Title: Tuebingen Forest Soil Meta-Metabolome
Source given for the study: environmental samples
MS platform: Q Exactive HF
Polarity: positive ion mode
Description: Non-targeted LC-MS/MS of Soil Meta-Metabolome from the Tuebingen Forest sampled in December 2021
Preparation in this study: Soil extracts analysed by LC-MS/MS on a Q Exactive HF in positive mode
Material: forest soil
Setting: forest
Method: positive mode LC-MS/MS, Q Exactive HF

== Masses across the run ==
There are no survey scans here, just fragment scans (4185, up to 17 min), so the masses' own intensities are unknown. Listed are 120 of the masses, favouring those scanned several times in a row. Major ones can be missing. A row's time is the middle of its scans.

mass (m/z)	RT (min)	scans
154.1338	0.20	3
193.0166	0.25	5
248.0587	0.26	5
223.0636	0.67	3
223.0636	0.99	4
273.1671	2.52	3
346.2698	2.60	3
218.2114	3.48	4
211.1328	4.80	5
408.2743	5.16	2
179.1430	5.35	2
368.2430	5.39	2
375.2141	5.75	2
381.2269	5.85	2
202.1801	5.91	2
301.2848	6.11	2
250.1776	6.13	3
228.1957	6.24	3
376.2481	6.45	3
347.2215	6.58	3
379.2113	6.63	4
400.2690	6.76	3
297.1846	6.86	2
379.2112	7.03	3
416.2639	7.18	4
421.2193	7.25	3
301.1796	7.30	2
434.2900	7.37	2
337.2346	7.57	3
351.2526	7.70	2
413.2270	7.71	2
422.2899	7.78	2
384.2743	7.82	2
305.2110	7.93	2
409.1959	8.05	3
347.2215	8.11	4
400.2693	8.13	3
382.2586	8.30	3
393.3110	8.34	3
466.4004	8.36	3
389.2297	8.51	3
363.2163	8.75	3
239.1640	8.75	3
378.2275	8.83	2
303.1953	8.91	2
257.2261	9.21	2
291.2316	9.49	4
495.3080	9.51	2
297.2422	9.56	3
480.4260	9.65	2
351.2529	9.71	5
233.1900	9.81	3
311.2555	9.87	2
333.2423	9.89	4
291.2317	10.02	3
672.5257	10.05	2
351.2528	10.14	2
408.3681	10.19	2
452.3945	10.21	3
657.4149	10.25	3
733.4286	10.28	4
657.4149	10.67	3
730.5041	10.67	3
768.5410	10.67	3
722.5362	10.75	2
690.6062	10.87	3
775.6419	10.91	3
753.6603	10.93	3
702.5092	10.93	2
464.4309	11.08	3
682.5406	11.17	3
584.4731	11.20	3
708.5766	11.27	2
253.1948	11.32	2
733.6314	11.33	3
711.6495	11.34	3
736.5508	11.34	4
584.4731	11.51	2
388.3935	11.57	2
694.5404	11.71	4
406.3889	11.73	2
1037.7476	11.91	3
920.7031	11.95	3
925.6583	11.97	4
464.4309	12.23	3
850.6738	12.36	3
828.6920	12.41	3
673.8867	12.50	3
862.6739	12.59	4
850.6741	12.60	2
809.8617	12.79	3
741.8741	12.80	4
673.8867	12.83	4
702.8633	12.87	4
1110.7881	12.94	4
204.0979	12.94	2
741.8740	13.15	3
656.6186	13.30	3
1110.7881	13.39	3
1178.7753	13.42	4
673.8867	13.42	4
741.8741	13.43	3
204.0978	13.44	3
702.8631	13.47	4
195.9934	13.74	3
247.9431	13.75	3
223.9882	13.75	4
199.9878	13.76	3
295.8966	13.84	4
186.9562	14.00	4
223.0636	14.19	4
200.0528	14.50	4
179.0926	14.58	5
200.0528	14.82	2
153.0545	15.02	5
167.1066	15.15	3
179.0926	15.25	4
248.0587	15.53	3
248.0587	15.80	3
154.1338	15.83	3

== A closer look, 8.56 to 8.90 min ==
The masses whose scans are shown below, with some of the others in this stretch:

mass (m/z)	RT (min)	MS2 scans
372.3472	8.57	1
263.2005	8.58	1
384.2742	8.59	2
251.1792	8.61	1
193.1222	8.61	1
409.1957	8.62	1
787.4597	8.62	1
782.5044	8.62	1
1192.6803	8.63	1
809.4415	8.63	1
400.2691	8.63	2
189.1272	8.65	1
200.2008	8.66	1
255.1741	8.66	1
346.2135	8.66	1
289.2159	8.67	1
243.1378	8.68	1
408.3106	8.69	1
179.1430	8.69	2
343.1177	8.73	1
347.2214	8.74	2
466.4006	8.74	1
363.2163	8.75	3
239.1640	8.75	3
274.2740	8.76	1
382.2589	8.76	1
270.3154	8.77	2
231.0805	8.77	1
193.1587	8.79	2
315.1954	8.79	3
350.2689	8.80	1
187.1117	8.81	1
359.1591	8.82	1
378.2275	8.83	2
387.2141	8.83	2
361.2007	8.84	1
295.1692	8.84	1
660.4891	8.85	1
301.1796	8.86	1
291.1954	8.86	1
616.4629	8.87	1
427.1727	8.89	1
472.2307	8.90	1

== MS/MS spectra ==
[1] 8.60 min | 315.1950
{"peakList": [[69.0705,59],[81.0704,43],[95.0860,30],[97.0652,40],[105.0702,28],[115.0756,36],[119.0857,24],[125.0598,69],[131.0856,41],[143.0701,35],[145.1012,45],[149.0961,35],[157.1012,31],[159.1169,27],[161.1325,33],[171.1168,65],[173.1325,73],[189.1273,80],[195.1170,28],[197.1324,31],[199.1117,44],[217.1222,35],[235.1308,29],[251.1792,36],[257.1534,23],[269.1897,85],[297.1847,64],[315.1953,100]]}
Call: Composition C20H27O3+; not identified further.
Peaks:
69.0705 C5H9+
81.0704 C6H9+
95.0860 C7H11+
97.0652 C6H9O+
105.0702 C8H9+
115.0756 C6H11O2+
119.0857 C9H11+
125.0598 C7H9O2+
131.0856 C10H11+
143.0701 C7H11O3+
145.1012 C11H13+
149.0961 C10H13O+
157.1012 C12H13+
159.1169 C12H15+
161.1325 C12H17+
171.1168 C13H15+
173.1325 C13H17+
189.1273 C13H17O+
195.1170 C15H15+
197.1324 C15H17+
199.1117 C14H15O+
217.1222 C14H17O2+ loss of C6H10O
251.1792 C19H23+ loss of CH2O2 + H2O
257.1534 C17H21O2+ loss of C3H6O
269.1897 C19H25O+ loss of CH2O2
297.1847 C20H25O2+ loss of H2O
315.1953 precursor

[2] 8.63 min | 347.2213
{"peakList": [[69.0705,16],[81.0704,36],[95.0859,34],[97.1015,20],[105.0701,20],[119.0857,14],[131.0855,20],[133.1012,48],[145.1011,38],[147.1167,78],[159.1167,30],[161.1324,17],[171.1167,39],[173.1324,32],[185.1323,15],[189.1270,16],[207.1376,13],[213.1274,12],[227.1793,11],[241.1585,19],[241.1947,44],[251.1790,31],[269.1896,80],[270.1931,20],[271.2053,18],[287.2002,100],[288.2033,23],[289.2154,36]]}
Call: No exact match. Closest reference: 1-Naphthalenepentanoic acid, decahydro-5-(methoxycarbonyl)-beta,5,8a-trimethyl-2-methylene-, C=C1CCC2C(C)(C(=O)OC)CCCC2(C)C1CCC(C)CC(=O)O ([M+H]+ 351.2530), shifted by -4.0313 (-H4). 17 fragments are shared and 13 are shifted. Likely C21H30O4, observed as [M+H]+. The link is tentative.
Peaks:
81.0704 C6H9+
95.0859 C7H11+
97.1015 C7H13+
105.0701 C8H9+
119.0857 C9H11+
131.0855 C10H11+
145.1011 C11H13+
147.1167 C11H15+
159.1167 C12H15+
161.1324 C12H17+
171.1167 C13H15+
173.1324 C13H17+
189.1270 C13H17O+
207.1376 C13H19O2+
213.1274 C15H17O+
241.1585 C17H21O+
241.1947 C18H25+
251.1790 C19H23+
269.1896 C19H25O+ loss of C2H6O3
287.2002 C19H27O2+ loss of C2H4O2

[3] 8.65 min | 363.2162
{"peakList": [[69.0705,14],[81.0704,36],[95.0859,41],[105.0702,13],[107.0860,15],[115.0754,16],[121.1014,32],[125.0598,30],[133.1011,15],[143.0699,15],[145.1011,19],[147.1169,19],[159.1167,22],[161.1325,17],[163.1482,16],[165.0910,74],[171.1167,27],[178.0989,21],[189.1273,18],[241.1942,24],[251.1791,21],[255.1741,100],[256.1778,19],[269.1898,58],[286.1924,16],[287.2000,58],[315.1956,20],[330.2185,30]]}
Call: Likely formula C21H30O5 ([M+H]+, ion C21H31O5+).
Peaks:
69.0705 C5H9+
81.0704 C6H9+
95.0859 C7H11+
105.0702 C8H9+
107.0860 C8H11+
115.0754 C6H11O2+
125.0598 C7H9O2+
143.0699 C7H11O3+
145.1011 C11H13+
147.1169 C11H15+
159.1167 C12H15+
161.1325 C12H17+
163.1482 C12H19+
165.0910 C10H13O2+
171.1167 C13H15+
178.0989 C11H14O2+•
189.1273 C13H17O+
251.1791 C19H23+
255.1741 C18H23O+
269.1898 C19H25O+ loss of C2H6O4
286.1924 C19H26O2+•
287.2000 C19H27O2+ loss of C2H4O3
315.1956 C20H27O3+ loss of CH4O2

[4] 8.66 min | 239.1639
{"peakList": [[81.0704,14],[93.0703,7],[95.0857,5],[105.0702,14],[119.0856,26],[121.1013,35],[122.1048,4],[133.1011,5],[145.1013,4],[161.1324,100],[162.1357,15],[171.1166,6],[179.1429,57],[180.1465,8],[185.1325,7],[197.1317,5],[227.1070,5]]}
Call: Likely formula C14H22O3 ([M+H]+, ion C14H23O3+).
Peaks:
81.0704 C6H9+
93.0703 C7H9+
95.0857 C7H11+
105.0702 C8H9+
119.0856 C9H11+
145.1013 C11H13+
161.1324 C12H17+ loss of C2H6O3
171.1166 C13H15+
179.1429 C12H19O+ loss of C2H4O2
185.1325 C14H17+ loss of 3 H2O

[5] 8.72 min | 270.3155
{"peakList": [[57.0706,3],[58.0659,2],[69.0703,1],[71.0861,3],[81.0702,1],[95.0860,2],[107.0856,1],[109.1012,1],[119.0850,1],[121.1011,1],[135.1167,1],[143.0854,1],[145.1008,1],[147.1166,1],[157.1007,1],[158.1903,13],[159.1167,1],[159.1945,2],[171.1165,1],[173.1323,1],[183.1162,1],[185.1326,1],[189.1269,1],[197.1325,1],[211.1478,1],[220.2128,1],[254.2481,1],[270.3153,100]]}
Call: Composition C18H40N+; not identified further. Class: Organonitrogen compounds.
Peaks:
57.0706 C4H9+
58.0659 C3H8N+
69.0703 C5H9+
71.0861 C5H11+
158.1903 C10H24N+
270.3153 precursor

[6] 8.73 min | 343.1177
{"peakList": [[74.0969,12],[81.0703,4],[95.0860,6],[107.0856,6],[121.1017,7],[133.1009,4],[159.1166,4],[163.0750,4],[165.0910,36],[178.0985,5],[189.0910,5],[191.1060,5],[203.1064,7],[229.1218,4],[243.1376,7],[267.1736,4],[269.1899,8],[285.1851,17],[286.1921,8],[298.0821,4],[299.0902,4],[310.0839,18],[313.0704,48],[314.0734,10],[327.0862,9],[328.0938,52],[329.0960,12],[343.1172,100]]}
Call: Likely formula C19H18O6 ([M+H]+, ion C19H19O6+).
Peaks:
81.0703 C6H9+
95.0860 C7H11+
107.0856 C8H11+
159.1166 C12H15+
163.0750 C10H11O2+
165.0910 C10H13O2+
178.0985 C11H14O2+•
189.0910 C12H13O2+
191.1060 C12H15O2+
203.1064 C13H15O2+
229.1218 C15H17O2+
243.1376 C16H19O2+ loss of C3O4
310.0839 C18H14O5+•
313.0704 C17H13O6+ loss of C2H6
327.0862 C18H15O6+ loss of CH4
328.0938 C18H16O6+•
343.1172 precursor

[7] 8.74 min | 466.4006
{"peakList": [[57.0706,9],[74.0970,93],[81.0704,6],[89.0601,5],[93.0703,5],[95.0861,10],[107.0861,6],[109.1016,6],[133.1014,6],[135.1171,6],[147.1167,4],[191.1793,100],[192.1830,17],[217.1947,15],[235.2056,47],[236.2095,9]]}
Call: Low-mass fragments fit 135.1171 C10H15+, 109.1016 C8H13+, 95.0861 C7H11+, 81.0704 C6H9+. Formula: undetermined. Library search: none.

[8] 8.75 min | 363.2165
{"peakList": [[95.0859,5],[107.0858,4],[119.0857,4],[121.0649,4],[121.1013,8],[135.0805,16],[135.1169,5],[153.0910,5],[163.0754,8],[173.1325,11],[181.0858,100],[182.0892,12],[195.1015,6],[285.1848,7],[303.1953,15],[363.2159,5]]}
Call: Likely formula C21H30O5 ([M+H]+, ion C21H31O5+).
Peaks:
95.0859 C7H11+
107.0858 C8H11+
119.0857 C9H11+
121.0649 C8H9O+
135.0805 C9H11O+
135.1169 C10H15+
153.0910 C9H13O2+
163.0754 C10H11O2+
173.1325 C13H17+
181.0858 C10H13O3+
195.1015 C11H15O3+
285.1848 C19H25O2+ loss of C2H6O3
303.1953 C19H27O3+ loss of C2H4O2
363.2159 precursor

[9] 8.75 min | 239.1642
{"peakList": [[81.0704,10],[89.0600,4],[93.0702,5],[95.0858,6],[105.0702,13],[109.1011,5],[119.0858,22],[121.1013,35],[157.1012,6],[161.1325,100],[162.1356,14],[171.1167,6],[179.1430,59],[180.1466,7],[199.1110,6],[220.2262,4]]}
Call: Likely formula C14H22O3 ([M+H]+, ion C14H23O3+).
Peaks:
81.0704 C6H9+
93.0702 C7H9+
95.0858 C7H11+
105.0702 C8H9+
109.1011 C8H13+
119.0858 C9H11+
157.1012 C12H13+
161.1325 C12H17+ loss of C2H6O3
171.1167 C13H15+
179.1430 C12H19O+ loss of C2H4O2

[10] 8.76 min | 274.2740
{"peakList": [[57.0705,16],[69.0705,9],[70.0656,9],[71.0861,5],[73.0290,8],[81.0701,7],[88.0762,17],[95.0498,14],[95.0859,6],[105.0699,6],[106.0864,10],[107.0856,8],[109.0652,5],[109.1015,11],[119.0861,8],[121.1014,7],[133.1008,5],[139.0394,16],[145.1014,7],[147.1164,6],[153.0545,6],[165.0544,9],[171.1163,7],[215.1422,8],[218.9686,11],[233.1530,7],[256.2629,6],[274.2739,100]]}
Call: Tentative composition C16H36NO2+.

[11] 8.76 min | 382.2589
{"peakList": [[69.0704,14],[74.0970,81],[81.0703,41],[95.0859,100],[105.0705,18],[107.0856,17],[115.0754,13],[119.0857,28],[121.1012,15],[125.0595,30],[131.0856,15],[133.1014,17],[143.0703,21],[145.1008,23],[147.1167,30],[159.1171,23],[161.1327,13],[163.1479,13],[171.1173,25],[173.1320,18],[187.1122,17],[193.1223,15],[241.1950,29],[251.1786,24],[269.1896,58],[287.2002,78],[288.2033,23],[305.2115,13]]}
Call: Composition C21H36NO5+; not identified further.
Peaks:
69.0704 C5H9+
81.0703 C6H9+
95.0859 C7H11+
105.0705 C8H9+
107.0856 C8H11+
115.0754 C6H11O2+
119.0857 C9H11+
125.0595 C7H9O2+
131.0856 C10H11+
143.0703 C7H11O3+
145.1008 C11H13+
147.1167 C11H15+
159.1171 C12H15+
161.1327 C12H17+
163.1479 C12H19+
171.1173 C13H15+
173.1320 C13H17+
187.1122 C13H15O+
193.1223 C12H17O2+
241.1950 C18H25+
269.1896 C19H25O+
287.2002 C19H27O2+
305.2115 C19H29O3+ loss of C2H7NO2

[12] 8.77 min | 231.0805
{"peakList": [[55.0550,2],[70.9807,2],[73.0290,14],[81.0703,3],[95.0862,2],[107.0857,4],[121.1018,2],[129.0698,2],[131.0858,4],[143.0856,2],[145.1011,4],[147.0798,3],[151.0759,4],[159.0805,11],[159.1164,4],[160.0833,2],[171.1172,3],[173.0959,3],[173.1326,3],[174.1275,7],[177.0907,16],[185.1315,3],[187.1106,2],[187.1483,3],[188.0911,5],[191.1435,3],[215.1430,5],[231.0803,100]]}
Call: Low-mass fragments fit 151.0759 C9H11O2+, 107.0857 C8H11+, 81.0703 C6H9+. Formula: undetermined. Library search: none.

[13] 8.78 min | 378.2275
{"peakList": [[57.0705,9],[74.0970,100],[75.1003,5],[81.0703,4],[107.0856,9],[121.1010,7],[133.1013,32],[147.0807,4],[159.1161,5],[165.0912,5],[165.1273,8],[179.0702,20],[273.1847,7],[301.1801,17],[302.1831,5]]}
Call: Composition C21H32NO5+; not identified further.
Peaks:
57.0705 C4H9+
81.0703 C6H9+
107.0856 C8H11+
147.0807 C10H11O+
159.1161 C12H15+
165.0912 C10H13O2+
165.1273 C11H17O+
179.0702 C10H11O3+
273.1847 C18H25O2+
301.1801 C19H25O3+ loss of C2H7NO2

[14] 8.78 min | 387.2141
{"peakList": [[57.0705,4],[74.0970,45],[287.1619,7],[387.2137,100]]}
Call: Tentative composition C21H32NaO5+. A better scan would help confirm this.

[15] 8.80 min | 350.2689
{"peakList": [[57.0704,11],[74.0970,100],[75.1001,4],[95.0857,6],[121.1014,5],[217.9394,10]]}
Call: Composition C21H36NO3+; not identified further.
Peaks:
57.0704 C4H9+
95.0857 C7H11+

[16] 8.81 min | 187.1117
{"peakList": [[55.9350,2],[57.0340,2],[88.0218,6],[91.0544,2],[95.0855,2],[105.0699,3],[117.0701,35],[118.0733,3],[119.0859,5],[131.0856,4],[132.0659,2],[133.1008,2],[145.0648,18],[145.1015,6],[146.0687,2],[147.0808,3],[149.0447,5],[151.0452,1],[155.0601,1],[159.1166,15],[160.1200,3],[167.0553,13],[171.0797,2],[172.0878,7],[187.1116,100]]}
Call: Composition C13H15O+; not identified further. May be an in-source fragment.
Peaks:
57.0340 C3H5O+
91.0544 C7H7+ loss of C6H8O
95.0855 C7H11+ loss of C6H4O
105.0699 C8H9+ loss of C5H6O
117.0701 C9H9+ loss of C4H6O
119.0859 C9H11+ loss of C4H4O
131.0856 C10H11+ loss of C3H4O
145.0648 C10H9O+ loss of C3H6
145.1015 C11H13+ loss of C2H2O
147.0808 C10H11O+ loss of C3H4
159.1166 C12H15+ loss of CO
171.0797 C12H11O+ loss of CH4
172.0878 C12H12O+•
187.1116 precursor

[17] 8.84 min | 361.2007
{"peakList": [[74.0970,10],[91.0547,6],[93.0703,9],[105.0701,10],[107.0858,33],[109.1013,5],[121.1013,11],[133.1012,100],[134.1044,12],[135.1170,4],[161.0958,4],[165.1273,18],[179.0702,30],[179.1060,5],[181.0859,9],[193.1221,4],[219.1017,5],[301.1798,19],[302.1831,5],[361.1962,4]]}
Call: Likely formula C21H28O5 ([M+H]+, ion C21H29O5+).
Peaks:
91.0547 C7H7+
93.0703 C7H9+
105.0701 C8H9+
107.0858 C8H11+
109.1013 C8H13+
135.1170 C10H15+
161.0958 C11H13O+
165.1273 C11H17O+
179.0702 C10H11O3+
179.1060 C11H15O2+
181.0859 C10H13O3+
193.1221 C12H17O2+
219.1017 C13H15O3+
301.1798 C19H25O3+ loss of C2H4O2

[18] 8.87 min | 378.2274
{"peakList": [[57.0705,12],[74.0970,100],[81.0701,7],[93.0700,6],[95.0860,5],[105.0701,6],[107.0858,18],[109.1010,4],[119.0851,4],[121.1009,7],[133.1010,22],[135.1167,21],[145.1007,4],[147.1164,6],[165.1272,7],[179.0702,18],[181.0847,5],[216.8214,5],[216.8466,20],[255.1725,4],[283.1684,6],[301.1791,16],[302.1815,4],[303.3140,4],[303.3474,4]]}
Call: Composition C21H32NO5+; not identified further.
Peaks:
57.0705 C4H9+
81.0701 C6H9+
93.0700 C7H9+
95.0860 C7H11+
105.0701 C8H9+
107.0858 C8H11+
109.1010 C8H13+
119.0851 C9H11+
135.1167 C10H15+
145.1007 C11H13+
147.1164 C11H15+
165.1272 C11H17O+
179.0702 C10H11O3+

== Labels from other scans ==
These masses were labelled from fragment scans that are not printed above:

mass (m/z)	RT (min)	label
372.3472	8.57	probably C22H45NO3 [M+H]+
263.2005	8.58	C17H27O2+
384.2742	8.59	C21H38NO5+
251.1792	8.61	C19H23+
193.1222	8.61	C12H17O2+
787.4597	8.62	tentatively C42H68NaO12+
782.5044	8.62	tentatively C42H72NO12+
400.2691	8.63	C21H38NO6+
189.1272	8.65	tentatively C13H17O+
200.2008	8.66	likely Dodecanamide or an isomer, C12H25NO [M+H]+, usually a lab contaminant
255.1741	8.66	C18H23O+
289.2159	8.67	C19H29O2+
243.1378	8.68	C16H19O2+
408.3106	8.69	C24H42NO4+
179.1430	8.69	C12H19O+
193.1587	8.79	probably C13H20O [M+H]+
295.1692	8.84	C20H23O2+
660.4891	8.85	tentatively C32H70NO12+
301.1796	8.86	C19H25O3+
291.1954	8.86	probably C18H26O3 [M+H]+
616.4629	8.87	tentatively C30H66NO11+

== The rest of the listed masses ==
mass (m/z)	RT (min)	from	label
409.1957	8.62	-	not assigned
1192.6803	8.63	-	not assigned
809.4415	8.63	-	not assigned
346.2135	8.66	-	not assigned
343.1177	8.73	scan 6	probably C19H18O6 [M+H]+
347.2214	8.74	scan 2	probably C21H30O4 [M+H]+
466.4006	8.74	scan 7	not assigned
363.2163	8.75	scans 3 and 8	probably C21H30O5 [M+H]+
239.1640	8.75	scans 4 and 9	probably C14H22O3 [M+H]+
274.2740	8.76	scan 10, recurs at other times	tentatively C16H36NO2+ (perhaps background, or a peak's tail)
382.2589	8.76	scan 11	C21H36NO5+
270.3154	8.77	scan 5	C18H40N+
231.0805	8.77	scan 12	not assigned
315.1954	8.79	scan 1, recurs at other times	C20H27O3+ (perhaps background, or a peak's tail)
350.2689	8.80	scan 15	C21H36NO3+
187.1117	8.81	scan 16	C13H15O+
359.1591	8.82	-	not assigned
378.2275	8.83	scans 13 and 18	C21H32NO5+
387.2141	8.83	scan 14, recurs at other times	tentatively C21H32NaO5+ (perhaps background, or a peak's tail)
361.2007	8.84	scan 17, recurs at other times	probably C21H28O5 [M+H]+ (perhaps background, or a peak's tail)
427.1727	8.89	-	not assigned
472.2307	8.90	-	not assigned